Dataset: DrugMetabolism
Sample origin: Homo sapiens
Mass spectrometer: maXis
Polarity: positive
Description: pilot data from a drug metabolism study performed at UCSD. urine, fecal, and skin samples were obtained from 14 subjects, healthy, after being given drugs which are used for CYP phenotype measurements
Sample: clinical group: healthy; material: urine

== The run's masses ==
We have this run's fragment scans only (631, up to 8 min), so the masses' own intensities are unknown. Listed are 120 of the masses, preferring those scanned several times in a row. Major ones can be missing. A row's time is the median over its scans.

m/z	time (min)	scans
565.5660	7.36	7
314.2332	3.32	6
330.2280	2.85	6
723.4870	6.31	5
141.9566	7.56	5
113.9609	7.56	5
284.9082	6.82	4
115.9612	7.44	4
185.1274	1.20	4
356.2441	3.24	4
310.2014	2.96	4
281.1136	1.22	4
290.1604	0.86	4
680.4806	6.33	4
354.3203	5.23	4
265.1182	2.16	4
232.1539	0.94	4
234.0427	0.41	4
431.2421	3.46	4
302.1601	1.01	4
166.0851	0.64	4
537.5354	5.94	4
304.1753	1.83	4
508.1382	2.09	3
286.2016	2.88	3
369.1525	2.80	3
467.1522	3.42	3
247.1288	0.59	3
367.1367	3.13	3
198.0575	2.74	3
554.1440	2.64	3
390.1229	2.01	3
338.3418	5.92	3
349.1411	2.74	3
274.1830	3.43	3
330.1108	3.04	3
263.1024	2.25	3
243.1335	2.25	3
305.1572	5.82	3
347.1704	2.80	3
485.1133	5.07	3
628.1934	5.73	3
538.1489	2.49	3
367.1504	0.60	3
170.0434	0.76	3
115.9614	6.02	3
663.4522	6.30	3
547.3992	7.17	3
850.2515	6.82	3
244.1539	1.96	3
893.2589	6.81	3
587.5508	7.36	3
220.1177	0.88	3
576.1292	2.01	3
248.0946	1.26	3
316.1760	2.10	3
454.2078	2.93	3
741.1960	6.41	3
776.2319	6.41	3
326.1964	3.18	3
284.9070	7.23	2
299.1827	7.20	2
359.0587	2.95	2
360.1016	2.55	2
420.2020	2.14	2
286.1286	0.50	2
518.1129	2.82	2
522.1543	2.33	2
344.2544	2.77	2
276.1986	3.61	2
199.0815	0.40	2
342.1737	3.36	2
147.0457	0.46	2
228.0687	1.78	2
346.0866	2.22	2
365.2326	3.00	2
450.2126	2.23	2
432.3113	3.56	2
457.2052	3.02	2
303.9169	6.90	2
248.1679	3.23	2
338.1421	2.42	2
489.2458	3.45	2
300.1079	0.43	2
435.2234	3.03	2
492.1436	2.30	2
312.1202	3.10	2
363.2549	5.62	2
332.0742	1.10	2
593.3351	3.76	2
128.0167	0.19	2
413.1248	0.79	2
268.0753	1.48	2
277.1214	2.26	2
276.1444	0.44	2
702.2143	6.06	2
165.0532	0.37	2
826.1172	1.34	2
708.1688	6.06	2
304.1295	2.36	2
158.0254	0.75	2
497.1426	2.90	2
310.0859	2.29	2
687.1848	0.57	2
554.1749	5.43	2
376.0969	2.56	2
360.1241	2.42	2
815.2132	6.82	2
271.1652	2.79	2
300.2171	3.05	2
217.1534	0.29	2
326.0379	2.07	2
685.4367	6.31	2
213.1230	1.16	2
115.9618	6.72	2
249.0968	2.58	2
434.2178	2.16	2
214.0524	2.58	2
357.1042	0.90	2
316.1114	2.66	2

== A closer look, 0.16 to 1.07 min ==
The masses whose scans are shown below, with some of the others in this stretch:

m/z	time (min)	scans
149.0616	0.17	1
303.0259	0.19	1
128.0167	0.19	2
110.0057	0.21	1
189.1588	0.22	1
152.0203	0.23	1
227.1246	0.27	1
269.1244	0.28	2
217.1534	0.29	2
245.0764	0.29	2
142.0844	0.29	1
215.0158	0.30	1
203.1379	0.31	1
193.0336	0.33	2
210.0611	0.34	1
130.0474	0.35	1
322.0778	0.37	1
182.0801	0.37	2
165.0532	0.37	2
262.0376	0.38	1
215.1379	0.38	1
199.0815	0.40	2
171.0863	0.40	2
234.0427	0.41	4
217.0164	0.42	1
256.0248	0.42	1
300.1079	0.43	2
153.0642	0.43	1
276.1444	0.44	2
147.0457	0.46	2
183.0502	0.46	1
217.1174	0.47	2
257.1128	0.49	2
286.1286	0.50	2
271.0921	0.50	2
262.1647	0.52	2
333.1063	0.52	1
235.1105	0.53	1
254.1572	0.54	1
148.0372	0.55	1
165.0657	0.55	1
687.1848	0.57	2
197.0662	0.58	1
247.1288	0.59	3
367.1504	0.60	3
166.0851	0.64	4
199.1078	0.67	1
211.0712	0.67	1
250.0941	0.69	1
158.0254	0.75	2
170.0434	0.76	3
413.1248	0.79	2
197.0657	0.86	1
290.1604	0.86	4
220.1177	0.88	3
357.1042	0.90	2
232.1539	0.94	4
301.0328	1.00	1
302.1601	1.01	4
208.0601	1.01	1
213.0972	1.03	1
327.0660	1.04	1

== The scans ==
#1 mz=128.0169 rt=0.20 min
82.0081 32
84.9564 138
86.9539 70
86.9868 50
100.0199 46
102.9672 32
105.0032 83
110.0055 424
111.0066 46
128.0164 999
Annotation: [M+H]+ of C5H5NOS; best candidate, uncertain: Pyrithione, On1ccccc1=S. Class: Pyridines and derivatives.
Candidates for C5H5NOS [M+H]+, with the chance of each: 0.65 Pyrithione, On1ccccc1=S; 0.35 something else
Peak formulas, by exact mass: 128.0164 = precursor; 110.0055 = C5H4NS+; 100.0199 = C4H6NS+

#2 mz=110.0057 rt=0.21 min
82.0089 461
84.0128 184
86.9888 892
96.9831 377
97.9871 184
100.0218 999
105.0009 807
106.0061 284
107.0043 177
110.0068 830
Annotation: Elutes with scan 1, and together they fit one molecule, C5H5NOS, as [M+H]+ there and [M+H-H2O]+ here. The ion is then C5H4NS+.

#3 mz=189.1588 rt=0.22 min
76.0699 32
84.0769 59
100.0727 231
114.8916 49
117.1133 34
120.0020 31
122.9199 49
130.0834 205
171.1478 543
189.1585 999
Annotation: Best ion formula, uncertain: C9H21N2O2+.
Peak formulas, by exact mass: 189.1585 = precursor; 171.1478 = C9H19N2O+

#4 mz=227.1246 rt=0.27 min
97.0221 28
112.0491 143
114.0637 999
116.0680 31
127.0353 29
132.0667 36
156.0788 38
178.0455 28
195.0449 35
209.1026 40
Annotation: Best ion formula, uncertain: C8H15N6O2+. This spectrum alone may not be enough to confirm it.
Peak formulas, by exact mass: 112.0491 = C4H6N3O+

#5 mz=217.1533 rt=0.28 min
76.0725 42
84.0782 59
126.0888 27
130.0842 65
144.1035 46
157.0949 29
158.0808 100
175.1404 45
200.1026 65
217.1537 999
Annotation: Best ion formula, uncertain: C10H21N2O3+. This spectrum alone may not be enough to confirm it.

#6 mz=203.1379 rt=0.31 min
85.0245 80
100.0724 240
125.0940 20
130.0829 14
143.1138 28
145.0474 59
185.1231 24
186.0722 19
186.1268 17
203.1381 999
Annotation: Likely formula C9H18N2O3 ([M+H]+, ion C9H19N2O3+).

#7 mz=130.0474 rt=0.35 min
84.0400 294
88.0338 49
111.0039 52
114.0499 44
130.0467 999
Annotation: Best ion formula, uncertain: C3H9NNaO3+.
Peak formulas, by exact mass: 130.0467 = precursor; 84.0400 = C2H7NNaO+

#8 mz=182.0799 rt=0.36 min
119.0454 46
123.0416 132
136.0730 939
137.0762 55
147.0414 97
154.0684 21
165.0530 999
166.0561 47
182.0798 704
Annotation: [M+H]+ of Tyrosine (C9H11NO3); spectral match. c1cc(CC(N)C(=O)O)ccc1O.
Peak formulas, by exact mass: 182.0798 = precursor; 165.0530 = C9H9O3+; 147.0414 = C9H7O2+; 136.0730 = C8H10NO+; 123.0416 = C7H7O2+

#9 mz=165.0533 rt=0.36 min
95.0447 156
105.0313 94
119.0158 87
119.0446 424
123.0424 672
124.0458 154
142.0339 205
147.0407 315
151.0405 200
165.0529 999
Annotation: Elutes with scan 8, and the two masses fit one molecule, C9H11NO3, as [M+H]+ there and [M+H-NH3]+ here. So this ion is probably C9H9O3+.

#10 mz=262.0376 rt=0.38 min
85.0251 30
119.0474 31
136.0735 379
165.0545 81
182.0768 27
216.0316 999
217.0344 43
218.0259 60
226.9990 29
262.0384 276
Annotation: Likely tyrosine O-sulfate, NC(Cc1ccc(OS(=O)(=O)O)cc1)C(=O)O (C9H11NO6S, [M+H]+).
Candidates for C9H11NO6S [M+H]+, with the chance of each: 0.71 tyrosine O-sulfate, NC(Cc1ccc(OS(=O)(=O)O)cc1)C(=O)O; 0.29 something else
Peak formulas, by exact mass: 262.0384 = precursor; 216.0316 = C8H10NO4S+; 165.0545 = C9H9O3+; 136.0735 = C8H10NO+ tyrosine immonium

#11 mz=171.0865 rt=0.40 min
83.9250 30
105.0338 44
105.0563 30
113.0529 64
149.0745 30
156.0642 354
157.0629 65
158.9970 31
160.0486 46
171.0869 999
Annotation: Composition C6H11N4O2+; not identified further. Possibly formed in the source.

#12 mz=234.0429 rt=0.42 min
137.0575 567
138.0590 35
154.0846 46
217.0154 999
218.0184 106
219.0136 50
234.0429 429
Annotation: Composition C8H12NO5S+; not identified further.
Peak formulas, by exact mass: 234.0429 = precursor; 217.0154 = C8H9O5S+; 154.0846 = C8H12NO2+; 137.0575 = C8H9O2+

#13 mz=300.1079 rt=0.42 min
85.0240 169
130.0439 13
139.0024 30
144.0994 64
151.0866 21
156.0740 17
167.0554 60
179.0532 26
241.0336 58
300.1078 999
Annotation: Likely formula C13H17NO7 ([M+H]+, ion C13H18NO7+).
Peak formulas, by exact mass: 300.1078 = precursor; 241.0336 = C10H9O7+; 179.0532 = C6H11O6+; 167.0554 = C5H11O6+; 144.0994 = C7H14NO2+

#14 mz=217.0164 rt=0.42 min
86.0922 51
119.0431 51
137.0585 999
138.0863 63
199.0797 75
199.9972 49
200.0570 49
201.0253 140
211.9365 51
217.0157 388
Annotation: Composition C8H9O5S+; not identified further. Another ion of the same compound would help confirm this.
Peak formulas, by exact mass: 217.0157 = precursor; 137.0585 = C8H9O2+

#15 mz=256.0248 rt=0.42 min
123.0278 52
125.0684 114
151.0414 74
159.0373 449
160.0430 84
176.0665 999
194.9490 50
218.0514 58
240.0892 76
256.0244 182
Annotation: Likely formula C8H11NO5S ([M+Na]+, ion C8H11NNaO5S+). Another ion of the same compound would help confirm this.
Peak formulas, by exact mass: 256.0244 = precursor; 176.0665 = C8H11NNaO2+; 151.0414 = C5H11O3S+; 123.0278 = C3H7O5+

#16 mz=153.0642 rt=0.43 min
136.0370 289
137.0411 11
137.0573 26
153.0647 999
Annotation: Likely formula C7H8N2O2 ([M+H]+, ion C7H9N2O2+). This scan alone may not settle the call.
Candidates for C7H8N2O2 [M+H]+, with the chance of each: 0.25 N1-Methyl-4-pyridone-3-carboxamide, Cn1ccc(=O)c(C(N)=O)c1; 0.03 1,5,6,7-tetrahydrocyclopenta[d]pyrimidine-2,4-dione, O=c1[nH]c2c(c(=O)[nH]1)CCC2; 0.72 something else
Peak formulas, by exact mass: 153.0647 = precursor; 136.0370 = C7H6NO2+

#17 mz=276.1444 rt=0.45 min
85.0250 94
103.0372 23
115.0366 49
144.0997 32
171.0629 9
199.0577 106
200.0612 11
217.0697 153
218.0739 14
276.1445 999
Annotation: A weak lead: CAR 5:1;O2, C12H21NO6, [M+H]+.
Peak formulas, by exact mass: 276.1445 = precursor; 217.0697 = C9H13O6+; 199.0577 = C9H11O5+; 171.0629 = C8H11O4+; 144.0997 = C7H14NO2+; 115.0366 = C5H7O3+; 103.0372 = C4H7O3+

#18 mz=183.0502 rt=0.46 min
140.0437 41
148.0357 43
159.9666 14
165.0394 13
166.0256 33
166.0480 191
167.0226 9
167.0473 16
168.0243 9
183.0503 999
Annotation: Best ion formula, uncertain: C6H7N4O3+.
Candidates for C6H6N4O3 [M+H]+, with the chance of each: 0.09 Cn1c(=O)[nH]c(=O)c2c1ncn2O (in silico); 0.09 3-hydroxy-9-methylpurine-2,6-dione, Cn1cnc2c(=O)[nH]c(=O)n(O)c21; 0.05 3-hydroxy-7-methylpurine-2,6-dione, Cn1cnc2c1c(=O)[nH]c(=O)n2O; 0.77 something else
Peak formulas, by exact mass: 183.0503 = precursor; 165.0394 = C6H5N4O2+; 140.0437 = C5H6N3O2+

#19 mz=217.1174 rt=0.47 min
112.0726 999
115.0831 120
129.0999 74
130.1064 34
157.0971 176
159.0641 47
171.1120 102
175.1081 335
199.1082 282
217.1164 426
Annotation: Likely 2,5-Bis(acetylamino)pentanoic acid, CC(=O)NCCCC(NC(C)=O)C(=O)O (C9H16N2O4, [M+H]+).

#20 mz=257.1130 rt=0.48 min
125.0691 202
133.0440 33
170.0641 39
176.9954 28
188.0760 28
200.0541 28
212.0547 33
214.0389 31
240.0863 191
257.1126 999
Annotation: Best ion formula, uncertain: C11H17N2O5+.
Candidates for C11H16N2O5 [M+H]+, with the chance of each: 0.39 1-(beta-Ribofuranosyl)-1,4-dihydronicotinamide, NC(=O)C1=CN(C2OC(CO)C(O)C2O)C=CC1; 0.61 something else
Peak formulas, by exact mass: 257.1126 = precursor; 240.0863 = C11H14NO5+; 212.0547 = C9H10NO5+; 200.0541 = C8H10NO5+; 125.0691 = C6H9N2O+

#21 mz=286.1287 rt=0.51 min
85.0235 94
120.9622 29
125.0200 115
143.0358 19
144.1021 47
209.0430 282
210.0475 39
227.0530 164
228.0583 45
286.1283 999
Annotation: Likely formula C13H19NO6 ([M+H]+, ion C13H20NO6+). This scan alone may not settle the call.
Candidates for C13H19NO6 [M+H]+, with the chance of each: 0.46 5-hydroxymethyl-2-furoylcarnitine, C[N+](C)(C)CC(CC(=O)[O-])OC(=O)c1ccc(CO)o1; 0.06 C=C(C(=C)C(=O)OC(CC(=O)[O-])C[N+](C)(C)C)C(=O)O; 0.48 something else
Peak formulas, by exact mass: 286.1283 = precursor; 227.0530 = C10H11O6+; 209.0430 = C10H9O5+; 144.1021 = C7H14NO2+

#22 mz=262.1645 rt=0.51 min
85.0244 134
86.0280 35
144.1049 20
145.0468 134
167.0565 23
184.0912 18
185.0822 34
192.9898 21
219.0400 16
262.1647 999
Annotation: Best ion formula, uncertain: C12H24NO5+. This scan alone may not settle the call.

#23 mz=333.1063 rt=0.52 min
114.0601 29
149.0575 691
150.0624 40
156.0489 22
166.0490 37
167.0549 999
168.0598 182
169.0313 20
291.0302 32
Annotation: Likely metal adduct ion.

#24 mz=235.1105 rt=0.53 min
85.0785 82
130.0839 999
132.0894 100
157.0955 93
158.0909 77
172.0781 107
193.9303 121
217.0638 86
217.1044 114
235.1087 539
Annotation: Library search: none. Tentative formulas, best first: C9H19N2O3S+, score 0.14.

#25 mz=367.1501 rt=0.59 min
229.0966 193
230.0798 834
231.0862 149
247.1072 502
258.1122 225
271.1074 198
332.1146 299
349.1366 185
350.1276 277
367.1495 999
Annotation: [M+H]+ of C17H22N2O7; a weak lead is Tryptophan 2-C-mannoside, NC(Cc1c(C2OC(CO)C(O)C(O)C2O)[nH]c2ccccc12)C(=O)O or something close to it.
Candidates for C17H22N2O7 [M+H]+, with the chance of each: 0.41 Tryptophan 2-C-mannoside, NC(Cc1c(C2OC(CO)C(O)C(O)C2O)[nH]c2ccccc12)C(=O)O; 0.09 O=C(O)C1Cc2c([nH]c3ccccc23)C(C(O)C(O)C(O)C(O)CO)N1; 0.50 something else
Peak formulas, by exact mass: 367.1495 = precursor; 349.1366 = C17H21N2O6+; 271.1074 = C15H15N2O3+; 258.1122 = C15H16NO3+; 247.1072 = C13H15N2O3+; 231.0862 = C10H15O6+; 230.0798 = C13H12NO3+; 229.0966 = C13H13N2O2+

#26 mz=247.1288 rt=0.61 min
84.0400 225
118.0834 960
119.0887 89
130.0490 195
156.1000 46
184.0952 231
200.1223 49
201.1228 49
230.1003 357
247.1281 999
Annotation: Composition C10H19N2O5+; not identified further. This scan alone may not settle the call.

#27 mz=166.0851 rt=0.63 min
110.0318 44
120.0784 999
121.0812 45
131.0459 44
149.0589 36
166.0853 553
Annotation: Phenylalanine, NC(Cc1ccccc1)C(=O)O; C9H11NO2, [M+H]+. No standard was run. Class: Carboxylic acids and derivatives.
Candidates for C9H11NO2 [M+H]+, with the chance of each: 0.93 Phenylalanine, NC(Cc1ccccc1)C(=O)O; 0.07 something else
Peak formulas, by exact mass: 166.0853 = precursor; 120.0784 = C8H10N+ phenylalanine immonium

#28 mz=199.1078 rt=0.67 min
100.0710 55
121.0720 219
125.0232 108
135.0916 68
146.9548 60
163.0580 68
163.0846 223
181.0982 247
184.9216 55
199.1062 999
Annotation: Best ion formula, uncertain: C9H15N2O3+.

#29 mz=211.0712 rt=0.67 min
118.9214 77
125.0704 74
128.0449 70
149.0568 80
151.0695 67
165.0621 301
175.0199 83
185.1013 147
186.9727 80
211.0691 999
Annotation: Composition C9H11N2O4+; not identified further. This scan alone may not settle the call.

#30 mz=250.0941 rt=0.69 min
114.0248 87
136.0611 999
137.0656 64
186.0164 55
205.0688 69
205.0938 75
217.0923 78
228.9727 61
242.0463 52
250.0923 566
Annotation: Composition C10H12N5O3+; not identified further.
Peak formulas, by exact mass: 250.0923 = precursor; 205.0688 = C9H9N4O2+; 136.0611 = C5H6N5+

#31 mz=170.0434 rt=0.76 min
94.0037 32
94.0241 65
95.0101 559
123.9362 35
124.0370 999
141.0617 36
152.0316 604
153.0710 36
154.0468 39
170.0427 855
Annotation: N-(2-furoyl)glycine, O=C(O)CNC(=O)c1ccco1; C7H7NO4, [M+H]+. No standard was run.
Candidates for C7H7NO4 [M+H]+, with the chance of each: 0.98 N-(2-furoyl)glycine, O=C(O)CNC(=O)c1ccco1; 0.02 something else
Peak formulas, by exact mass: 170.0427 = precursor; 152.0316 = C7H6NO3+; 124.0370 = C6H6NO2+

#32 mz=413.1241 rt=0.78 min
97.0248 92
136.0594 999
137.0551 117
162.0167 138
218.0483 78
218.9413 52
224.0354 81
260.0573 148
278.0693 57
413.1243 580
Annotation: Likely formula C15H20N6O6S ([M+H]+, ion C15H21N6O6S+). Class: 5'-deoxyribonucleosides. This scan alone may not settle the call.
Candidates for C15H20N6O6S [M+H]+, with the chance of each: 0.19 CC(=O)NC(CSCC1OC(n2cnc3c(N)ncnc32)C(O)C1O)C(=O)O (in silico); 0.81 something else
Peak formulas, by exact mass: 413.1243 = precursor; 224.0354 = C10H10NO3S+

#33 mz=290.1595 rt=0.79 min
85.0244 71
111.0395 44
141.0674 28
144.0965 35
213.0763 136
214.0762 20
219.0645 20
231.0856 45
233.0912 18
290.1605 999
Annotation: Composition C13H24NO6+; not identified further.

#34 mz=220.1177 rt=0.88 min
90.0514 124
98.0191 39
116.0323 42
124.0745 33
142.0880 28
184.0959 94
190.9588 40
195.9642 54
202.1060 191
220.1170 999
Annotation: Likely pantothenic acid, CC(C)(CO)C(O)C(=O)NCCC(=O)O (C9H17NO5, [M+H]+). This scan alone may not settle the call.
Candidates for C9H17NO5 [M+H]+, with the chance of each: 0.87 pantothenic acid, CC(C)(CO)C(O)C(=O)NCCC(=O)O; 0.13 something else
Peak formulas, by exact mass: 220.1170 = precursor; 202.1060 = C9H16NO4+; 184.0959 = C9H14NO3+; 124.0745 = C7H10NO+; 116.0323 = C4H6NO3+ (piece *C(=O)NCCC(=O)O)

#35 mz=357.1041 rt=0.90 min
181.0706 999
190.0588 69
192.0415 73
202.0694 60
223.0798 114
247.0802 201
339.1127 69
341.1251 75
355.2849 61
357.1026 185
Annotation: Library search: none. Tentative formulas, best first: C13H17N4O8+, score 0.15. Mass differences fit C6H8O6 to 181.0706.

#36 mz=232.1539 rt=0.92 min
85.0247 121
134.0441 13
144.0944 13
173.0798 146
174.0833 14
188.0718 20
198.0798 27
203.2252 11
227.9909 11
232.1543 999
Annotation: Composition C11H22NO4+; not identified further.

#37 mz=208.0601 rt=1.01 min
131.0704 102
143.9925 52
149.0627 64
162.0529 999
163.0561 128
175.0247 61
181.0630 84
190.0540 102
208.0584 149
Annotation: Likely formula C10H9NO4 ([M+H]+, ion C10H10NO4+).
Peak formulas, by exact mass: 208.0584 = precursor; 162.0529 = C9H8NO2+

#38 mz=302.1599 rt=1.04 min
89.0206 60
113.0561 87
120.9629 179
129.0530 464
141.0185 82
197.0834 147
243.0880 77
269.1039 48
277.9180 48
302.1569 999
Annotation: Best ion formula, uncertain: C14H24NO6+. This scan alone may not settle the call.
Peak formulas, by exact mass: 302.1569 = precursor; 141.0185 = C6H5O4+; 129.0530 = C6H9O3+

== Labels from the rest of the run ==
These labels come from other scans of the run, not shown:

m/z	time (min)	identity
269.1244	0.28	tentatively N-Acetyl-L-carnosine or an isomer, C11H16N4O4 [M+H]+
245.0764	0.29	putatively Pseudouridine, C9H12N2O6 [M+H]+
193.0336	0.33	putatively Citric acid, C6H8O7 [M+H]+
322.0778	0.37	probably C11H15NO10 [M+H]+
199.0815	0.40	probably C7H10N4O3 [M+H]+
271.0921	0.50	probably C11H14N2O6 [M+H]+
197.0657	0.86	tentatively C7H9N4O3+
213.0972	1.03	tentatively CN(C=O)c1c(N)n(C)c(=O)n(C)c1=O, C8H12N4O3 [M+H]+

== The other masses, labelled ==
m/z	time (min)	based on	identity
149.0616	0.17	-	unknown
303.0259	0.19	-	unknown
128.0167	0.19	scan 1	tentatively Pyrithione, C5H5NOS [M+H]+
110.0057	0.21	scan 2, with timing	probably [M+H-H2O]+ of the molecule that gives 128.0167 (tentatively Pyrithione)
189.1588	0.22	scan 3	tentatively C9H21N2O2+
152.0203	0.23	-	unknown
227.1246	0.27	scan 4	tentatively C8H15N6O2+
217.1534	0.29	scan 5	tentatively C10H21N2O3+
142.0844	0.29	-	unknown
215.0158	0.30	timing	probably [M+Na]+ of the molecule that gives 193.0336 (putatively Citric acid)
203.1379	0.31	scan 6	probably C9H18N2O3 [M+H]+
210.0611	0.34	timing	probably [M+NH4]+ of the molecule that gives 193.0336 (putatively Citric acid)
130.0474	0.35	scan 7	tentatively C3H9NNaO3+
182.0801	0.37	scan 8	putatively Tyrosine, C9H11NO3 [M+H]+
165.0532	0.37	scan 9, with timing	probably [M+H-NH3]+ of the molecule that gives 182.0801 (putatively Tyrosine)
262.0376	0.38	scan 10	likely tyrosine O-sulfate, C9H11NO6S [M+H]+
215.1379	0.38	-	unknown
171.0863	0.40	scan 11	probably C6H11N4O2+
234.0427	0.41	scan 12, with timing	probably [M+H]+ of the molecule that gives 256.0248 (C8H11NO5S)
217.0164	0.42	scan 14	probably C8H9O5S+
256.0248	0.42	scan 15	probably C8H11NO5S [M+Na]+
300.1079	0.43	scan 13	probably C13H17NO7 [M+H]+
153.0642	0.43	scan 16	probably C7H8N2O2 [M+H]+
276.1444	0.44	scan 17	tentatively CAR 5:1;O2, C12H21NO6 [M+H]+
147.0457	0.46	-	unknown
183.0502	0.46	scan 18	tentatively C6H7N4O3+
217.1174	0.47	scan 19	likely 2,5-Bis(acetylamino)pentanoic acid, C9H16N2O4 [M+H]+
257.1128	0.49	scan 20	tentatively C11H17N2O5+
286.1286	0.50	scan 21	probably C13H19NO6 [M+H]+
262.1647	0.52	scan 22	tentatively C12H24NO5+
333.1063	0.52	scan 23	probably a metal adduct ion
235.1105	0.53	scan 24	unknown
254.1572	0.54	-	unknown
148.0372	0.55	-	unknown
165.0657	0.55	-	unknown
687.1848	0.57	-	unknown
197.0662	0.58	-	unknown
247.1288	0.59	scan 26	probably C10H19N2O5+
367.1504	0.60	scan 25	tentatively Tryptophan 2-C-mannoside or an isomer, C17H22N2O7 [M+H]+
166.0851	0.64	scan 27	Phenylalanine, C9H11NO2 [M+H]+
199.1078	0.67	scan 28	tentatively C9H15N2O3+
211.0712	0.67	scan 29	probably C9H11N2O4+
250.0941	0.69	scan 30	C10H12N5O3+
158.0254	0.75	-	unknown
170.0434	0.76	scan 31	N-(2-furoyl)glycine, C7H7NO4 [M+H]+
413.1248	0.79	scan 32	probably C15H20N6O6S [M+H]+
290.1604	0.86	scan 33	probably C13H24NO6+
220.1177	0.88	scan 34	likely pantothenic acid, C9H17NO5 [M+H]+
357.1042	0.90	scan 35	unknown
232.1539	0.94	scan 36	probably C11H22NO4+
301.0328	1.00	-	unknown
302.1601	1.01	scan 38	tentatively C14H24NO6+
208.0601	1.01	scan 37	probably C10H9NO4 [M+H]+
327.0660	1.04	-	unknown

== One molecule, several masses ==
- At 0.19 min, 2 masses probably come from one molecule, tentatively Pyrithione (C5H5NOS): 128.0167 [M+H]+ and 110.0057 [M+H-H2O]+.
- At 0.33 min, 3 masses probably come from one molecule, putatively Citric acid (C6H8O7): 193.0336 [M+H]+, 215.0158 [M+Na]+ and 210.0611 [M+NH4]+.
- At 0.37 min, 2 masses probably come from one molecule, putatively Tyrosine (C9H11NO3): 182.0801 [M+H]+ and 165.0532 [M+H-NH3]+.
- At 0.42 min, 2 masses probably come from one molecule, C8H11NO5S: 256.0248 [M+Na]+ and 234.0427 [M+H]+.